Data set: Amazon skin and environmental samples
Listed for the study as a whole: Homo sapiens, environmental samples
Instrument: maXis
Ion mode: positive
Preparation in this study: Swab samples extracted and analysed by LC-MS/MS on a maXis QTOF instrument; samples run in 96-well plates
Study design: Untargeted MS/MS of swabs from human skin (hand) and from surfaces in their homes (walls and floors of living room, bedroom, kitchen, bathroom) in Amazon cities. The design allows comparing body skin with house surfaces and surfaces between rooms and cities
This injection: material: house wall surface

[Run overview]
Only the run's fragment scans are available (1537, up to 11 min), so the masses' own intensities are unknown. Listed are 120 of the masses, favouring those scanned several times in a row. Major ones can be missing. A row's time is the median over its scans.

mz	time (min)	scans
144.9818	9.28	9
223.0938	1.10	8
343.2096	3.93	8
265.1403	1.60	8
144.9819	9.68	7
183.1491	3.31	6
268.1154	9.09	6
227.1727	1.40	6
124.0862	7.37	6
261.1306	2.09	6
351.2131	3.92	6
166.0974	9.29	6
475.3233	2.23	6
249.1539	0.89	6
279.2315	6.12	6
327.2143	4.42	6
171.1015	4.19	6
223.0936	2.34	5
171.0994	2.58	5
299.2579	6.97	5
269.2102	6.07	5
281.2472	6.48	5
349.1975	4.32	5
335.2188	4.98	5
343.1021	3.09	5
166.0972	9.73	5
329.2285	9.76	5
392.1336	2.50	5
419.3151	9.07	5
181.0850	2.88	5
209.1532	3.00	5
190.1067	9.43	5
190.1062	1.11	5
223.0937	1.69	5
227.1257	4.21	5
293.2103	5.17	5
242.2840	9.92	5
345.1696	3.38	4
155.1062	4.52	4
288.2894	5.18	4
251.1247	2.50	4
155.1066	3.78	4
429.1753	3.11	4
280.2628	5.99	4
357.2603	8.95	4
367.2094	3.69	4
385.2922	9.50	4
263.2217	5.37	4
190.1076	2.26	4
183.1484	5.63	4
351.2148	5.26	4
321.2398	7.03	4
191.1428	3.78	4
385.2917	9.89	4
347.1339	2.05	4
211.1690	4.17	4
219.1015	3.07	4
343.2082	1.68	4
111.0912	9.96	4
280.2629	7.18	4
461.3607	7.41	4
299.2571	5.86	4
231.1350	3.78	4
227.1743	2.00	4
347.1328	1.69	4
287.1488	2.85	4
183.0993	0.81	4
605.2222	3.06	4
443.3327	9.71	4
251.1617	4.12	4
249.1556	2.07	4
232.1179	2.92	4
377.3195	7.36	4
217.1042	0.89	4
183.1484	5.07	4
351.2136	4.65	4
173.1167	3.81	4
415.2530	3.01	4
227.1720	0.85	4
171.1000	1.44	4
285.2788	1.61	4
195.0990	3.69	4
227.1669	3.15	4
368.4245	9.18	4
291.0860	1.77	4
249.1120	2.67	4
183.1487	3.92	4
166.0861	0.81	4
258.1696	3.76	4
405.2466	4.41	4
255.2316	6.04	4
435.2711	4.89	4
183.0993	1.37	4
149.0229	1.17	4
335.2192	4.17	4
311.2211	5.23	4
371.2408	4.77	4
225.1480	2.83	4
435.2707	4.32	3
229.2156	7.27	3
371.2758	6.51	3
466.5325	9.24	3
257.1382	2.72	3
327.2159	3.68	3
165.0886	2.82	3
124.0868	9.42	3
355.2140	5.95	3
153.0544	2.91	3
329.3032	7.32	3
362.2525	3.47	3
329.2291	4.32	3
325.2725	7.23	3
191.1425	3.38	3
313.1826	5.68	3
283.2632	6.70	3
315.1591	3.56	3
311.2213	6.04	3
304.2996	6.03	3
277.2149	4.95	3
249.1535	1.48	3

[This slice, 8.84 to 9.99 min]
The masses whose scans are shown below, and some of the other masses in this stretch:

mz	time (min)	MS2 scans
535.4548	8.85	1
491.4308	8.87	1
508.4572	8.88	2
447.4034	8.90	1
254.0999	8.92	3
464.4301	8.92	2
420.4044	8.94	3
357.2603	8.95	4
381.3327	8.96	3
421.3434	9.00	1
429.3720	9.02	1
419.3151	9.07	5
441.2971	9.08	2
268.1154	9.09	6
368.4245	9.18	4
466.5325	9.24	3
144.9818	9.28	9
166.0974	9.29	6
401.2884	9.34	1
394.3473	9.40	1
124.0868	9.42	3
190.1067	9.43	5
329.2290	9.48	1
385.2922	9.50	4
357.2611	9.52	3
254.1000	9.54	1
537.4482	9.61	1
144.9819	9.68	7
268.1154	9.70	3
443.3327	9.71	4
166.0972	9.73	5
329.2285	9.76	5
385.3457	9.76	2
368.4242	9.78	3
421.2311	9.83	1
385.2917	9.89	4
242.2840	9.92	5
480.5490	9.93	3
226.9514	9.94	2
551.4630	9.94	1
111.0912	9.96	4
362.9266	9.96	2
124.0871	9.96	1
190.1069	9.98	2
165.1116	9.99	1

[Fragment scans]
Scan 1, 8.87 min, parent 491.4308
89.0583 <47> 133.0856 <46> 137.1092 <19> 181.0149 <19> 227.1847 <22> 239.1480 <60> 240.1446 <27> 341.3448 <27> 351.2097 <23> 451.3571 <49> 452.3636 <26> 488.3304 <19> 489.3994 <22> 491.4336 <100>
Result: Ion formula probably C28H59O6+. A better scan would help confirm this. Much of the strong signal is not assigned to this ion.

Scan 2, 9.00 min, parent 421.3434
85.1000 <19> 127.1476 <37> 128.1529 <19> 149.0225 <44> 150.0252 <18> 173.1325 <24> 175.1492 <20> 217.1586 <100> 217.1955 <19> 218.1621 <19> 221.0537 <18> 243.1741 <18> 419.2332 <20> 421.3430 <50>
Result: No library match. Formula: undetermined. By mass alone: 173.1325 C13H17+, 127.1476 C9H19+.

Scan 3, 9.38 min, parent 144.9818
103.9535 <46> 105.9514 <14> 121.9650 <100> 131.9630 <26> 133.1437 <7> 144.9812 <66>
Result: Reads as inorganic or metal-containing ion. (p = 0.80)

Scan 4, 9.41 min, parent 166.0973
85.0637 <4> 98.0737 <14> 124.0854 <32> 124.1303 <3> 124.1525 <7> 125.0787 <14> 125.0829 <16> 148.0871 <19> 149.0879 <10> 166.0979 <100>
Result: Likely formula C8H11N3O ([M+H]+, ion C8H12N3O+).

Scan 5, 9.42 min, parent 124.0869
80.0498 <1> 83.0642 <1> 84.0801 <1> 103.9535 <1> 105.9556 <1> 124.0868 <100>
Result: Assigned product ions: 84.0801 C5H10N+, 80.0498 C5H6N+. Ion formula C6H10N3+; adduct and structure open.

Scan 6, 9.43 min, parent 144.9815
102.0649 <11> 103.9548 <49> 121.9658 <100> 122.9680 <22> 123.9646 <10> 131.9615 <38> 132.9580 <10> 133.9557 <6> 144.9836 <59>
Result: Reads as inorganic or metal-containing ion. (p = 0.80)

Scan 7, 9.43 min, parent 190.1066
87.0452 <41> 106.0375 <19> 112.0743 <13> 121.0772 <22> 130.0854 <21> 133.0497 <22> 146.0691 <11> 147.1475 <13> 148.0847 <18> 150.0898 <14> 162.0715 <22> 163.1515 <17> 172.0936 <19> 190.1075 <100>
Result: Ion formula C8H16NO4+; adduct and structure open. A better scan would help confirm this.

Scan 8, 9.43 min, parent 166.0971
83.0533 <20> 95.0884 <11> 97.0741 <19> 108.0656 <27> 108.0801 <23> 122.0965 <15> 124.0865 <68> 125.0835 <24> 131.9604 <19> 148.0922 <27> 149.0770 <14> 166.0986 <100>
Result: Ion formula C8H12N3O+; adduct and structure open. A better scan would help confirm this.

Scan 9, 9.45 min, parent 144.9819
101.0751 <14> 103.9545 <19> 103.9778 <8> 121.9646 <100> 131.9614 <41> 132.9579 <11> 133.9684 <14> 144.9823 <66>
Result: Reads as iron adduct ion (FeC3H7NO2+). (p = 0.95)

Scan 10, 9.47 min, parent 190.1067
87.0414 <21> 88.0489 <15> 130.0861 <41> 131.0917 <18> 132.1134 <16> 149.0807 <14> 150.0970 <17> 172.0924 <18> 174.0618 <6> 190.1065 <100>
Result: Assigned ions: 149.0807 C6H13O4+, 130.0861 C6H12NO2+. Ion formula probably C8H16NO4+.

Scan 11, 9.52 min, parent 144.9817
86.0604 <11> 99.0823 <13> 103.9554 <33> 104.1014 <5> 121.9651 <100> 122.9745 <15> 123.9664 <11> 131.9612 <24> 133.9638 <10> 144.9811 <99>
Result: Reads as inorganic or metal-containing ion. (p = 0.80)

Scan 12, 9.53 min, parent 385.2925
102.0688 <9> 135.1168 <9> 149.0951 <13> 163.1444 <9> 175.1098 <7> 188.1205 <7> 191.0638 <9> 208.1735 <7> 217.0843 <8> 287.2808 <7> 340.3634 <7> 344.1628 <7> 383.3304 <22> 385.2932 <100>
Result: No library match. Formula: undetermined. By mass alone: 135.1168 C10H15+.

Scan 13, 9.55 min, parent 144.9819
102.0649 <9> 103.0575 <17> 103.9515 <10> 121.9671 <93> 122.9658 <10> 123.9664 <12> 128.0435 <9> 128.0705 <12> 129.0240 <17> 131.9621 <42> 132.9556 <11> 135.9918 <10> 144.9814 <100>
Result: Reads as inorganic or metal-containing ion. A better scan would help confirm this. (p = 0.76)

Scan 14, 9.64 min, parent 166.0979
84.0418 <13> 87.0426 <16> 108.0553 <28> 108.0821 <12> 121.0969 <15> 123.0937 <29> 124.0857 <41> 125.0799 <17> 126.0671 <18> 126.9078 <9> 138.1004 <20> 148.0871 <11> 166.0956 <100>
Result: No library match. Formula: undetermined. Losses from the precursor: H2O to 148.0871. By mass alone: 108.0553 C5H6N3+.

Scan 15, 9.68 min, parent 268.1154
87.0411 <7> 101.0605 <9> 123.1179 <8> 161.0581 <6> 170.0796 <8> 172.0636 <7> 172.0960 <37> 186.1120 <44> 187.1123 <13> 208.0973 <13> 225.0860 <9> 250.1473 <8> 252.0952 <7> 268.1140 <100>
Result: Fragments: 208.0973 C11H14NO3+, 186.1120 C9H16NO3+, 172.0960 C8H14NO3+, 170.0796 C6H13NNaO3+, 123.1179 C9H15+, 101.0605 C5H9O2+. Ion formula probably C11H19NNaO5+. (p = 0.57).
Candidates for C11H19NO5 [M+Na]+, with the chance of each:
- 0.11 CC(=O)OCCCN(CCOC(C)=O)C(C)=O (in silico)
- 0.89 something else

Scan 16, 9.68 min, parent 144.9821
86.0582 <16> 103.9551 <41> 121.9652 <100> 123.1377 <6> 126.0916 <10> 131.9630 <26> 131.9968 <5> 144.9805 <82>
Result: Reads as inorganic or metal-containing ion. (p = 0.80)

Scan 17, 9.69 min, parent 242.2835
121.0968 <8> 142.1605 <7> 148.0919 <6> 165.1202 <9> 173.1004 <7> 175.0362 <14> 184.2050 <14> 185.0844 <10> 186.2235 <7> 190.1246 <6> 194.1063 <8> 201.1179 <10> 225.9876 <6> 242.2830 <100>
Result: Ion formula probably C16H36N+. A better scan would help confirm this.

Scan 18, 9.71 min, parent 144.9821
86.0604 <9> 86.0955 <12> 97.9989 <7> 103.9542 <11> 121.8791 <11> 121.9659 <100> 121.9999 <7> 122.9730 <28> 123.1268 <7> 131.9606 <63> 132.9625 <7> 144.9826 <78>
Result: Reads as iron adduct ion (FeC3H7NO2+). A better scan would help confirm this. (p = 0.93)

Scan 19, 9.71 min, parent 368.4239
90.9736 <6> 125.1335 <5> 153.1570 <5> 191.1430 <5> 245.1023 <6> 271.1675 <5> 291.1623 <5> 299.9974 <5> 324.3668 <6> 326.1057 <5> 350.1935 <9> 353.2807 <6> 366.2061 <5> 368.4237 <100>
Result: Ion formula probably C25H54N+. A better scan would help confirm this.

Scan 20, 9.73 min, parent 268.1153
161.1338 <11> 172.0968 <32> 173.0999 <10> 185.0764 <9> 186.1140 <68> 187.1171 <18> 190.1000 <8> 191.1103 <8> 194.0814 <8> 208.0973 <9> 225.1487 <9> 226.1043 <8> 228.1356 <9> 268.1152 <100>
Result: Ion formula probably C11H19NNaO5+. A better scan would help confirm this.

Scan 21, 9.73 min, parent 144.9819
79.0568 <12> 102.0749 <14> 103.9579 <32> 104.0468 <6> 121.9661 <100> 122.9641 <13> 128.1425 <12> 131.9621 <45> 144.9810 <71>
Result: Reads as inorganic or metal-containing ion. (p = 0.80)

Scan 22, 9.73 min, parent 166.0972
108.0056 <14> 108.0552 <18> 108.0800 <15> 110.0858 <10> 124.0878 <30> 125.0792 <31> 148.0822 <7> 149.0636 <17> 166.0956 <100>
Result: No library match. Formula: undetermined. By mass alone: 108.0800 C7H10N+, 108.0552 C5H6N3+.

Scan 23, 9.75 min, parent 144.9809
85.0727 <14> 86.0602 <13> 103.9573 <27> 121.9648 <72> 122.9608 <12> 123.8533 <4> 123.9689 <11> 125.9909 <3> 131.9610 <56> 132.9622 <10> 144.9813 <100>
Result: Reads as iron adduct ion (FeC3H7NO2+). (p = 0.95)

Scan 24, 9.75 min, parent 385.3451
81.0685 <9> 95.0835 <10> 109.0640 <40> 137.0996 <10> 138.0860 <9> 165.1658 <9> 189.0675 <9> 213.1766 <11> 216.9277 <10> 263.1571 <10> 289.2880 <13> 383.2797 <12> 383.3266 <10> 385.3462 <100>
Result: Ion formula probably C27H45O+. A better scan would help confirm this.

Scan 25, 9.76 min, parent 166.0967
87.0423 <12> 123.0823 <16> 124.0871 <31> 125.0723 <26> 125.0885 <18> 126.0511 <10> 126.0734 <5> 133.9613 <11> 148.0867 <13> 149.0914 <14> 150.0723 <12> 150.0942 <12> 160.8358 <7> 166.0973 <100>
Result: Ion formula probably C8H12N3O+. A better scan would help confirm this.

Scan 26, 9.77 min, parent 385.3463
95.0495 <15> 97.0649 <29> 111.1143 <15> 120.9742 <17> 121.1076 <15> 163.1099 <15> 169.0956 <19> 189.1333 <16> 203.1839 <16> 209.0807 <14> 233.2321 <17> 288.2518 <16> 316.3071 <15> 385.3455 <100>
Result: Fragments: 97.0649 C6H9O+, 95.0495 C6H7O+. Ion formula probably C27H45O+.

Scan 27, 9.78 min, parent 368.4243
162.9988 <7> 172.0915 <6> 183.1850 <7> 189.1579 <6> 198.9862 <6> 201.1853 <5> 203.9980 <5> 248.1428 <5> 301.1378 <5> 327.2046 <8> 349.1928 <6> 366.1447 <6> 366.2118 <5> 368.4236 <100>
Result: Ion formula probably C25H54N+. A better scan would help confirm this.

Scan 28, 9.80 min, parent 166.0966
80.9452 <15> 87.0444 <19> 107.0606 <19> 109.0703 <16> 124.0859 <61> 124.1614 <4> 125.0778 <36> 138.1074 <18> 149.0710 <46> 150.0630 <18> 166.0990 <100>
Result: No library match. Formula: undetermined. Losses from the precursor: NH3 to 149.0710, C2H2O to 124.0859. By mass alone: 107.0606 C6H7N2+, 87.0444 C4H7O2+.

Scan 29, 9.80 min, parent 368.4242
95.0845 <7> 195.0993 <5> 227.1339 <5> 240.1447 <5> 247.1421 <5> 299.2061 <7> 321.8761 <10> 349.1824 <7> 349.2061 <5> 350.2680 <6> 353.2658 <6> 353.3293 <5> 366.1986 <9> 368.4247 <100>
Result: Ion formula probably C25H54N+. A better scan would help confirm this.

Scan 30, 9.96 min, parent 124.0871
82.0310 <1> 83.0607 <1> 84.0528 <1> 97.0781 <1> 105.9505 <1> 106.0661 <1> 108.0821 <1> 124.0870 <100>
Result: Ion formula probably C6H10N3+.

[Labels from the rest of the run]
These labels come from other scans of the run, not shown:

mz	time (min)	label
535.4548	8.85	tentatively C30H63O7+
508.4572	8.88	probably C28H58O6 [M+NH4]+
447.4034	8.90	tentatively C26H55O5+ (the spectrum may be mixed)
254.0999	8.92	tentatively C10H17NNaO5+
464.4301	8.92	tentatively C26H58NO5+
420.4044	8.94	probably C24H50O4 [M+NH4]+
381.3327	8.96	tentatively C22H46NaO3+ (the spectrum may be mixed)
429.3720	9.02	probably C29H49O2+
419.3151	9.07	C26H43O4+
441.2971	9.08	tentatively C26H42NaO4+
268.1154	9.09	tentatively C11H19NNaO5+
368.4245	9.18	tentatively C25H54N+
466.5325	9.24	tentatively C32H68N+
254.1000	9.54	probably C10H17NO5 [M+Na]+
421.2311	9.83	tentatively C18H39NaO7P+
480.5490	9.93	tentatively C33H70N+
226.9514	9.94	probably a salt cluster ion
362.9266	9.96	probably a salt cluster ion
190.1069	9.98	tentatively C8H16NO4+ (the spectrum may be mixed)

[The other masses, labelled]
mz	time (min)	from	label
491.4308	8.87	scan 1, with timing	probably [M+H]+ of the molecule that gives 508.4572 (C28H58O6)
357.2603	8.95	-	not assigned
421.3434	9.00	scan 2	not assigned
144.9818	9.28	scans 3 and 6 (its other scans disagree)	probably an inorganic or metal-containing ion
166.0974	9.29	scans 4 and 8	probably C8H11N3O [M+H]+
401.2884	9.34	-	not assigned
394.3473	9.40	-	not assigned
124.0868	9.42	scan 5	probably C6H10N3+
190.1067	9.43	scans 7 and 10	probably C8H16NO4+
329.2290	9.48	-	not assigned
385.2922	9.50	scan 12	not assigned
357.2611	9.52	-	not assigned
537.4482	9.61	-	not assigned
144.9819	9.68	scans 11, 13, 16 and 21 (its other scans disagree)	probably an inorganic or metal-containing ion
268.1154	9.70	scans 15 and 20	tentatively C11H19NNaO5+
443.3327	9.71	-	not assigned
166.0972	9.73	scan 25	tentatively C8H12N3O+
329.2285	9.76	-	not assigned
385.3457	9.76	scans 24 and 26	tentatively C27H45O+
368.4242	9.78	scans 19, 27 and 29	tentatively C25H54N+
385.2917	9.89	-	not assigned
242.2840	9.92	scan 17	tentatively C16H36N+
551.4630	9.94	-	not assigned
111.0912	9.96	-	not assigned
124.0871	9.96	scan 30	tentatively C6H10N3+
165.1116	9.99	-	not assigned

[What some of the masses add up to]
- At 8.88 min, 2 masses probably come from one molecule, C28H58O6: 508.4572 [M+NH4]+ and 491.4308 [M+H]+.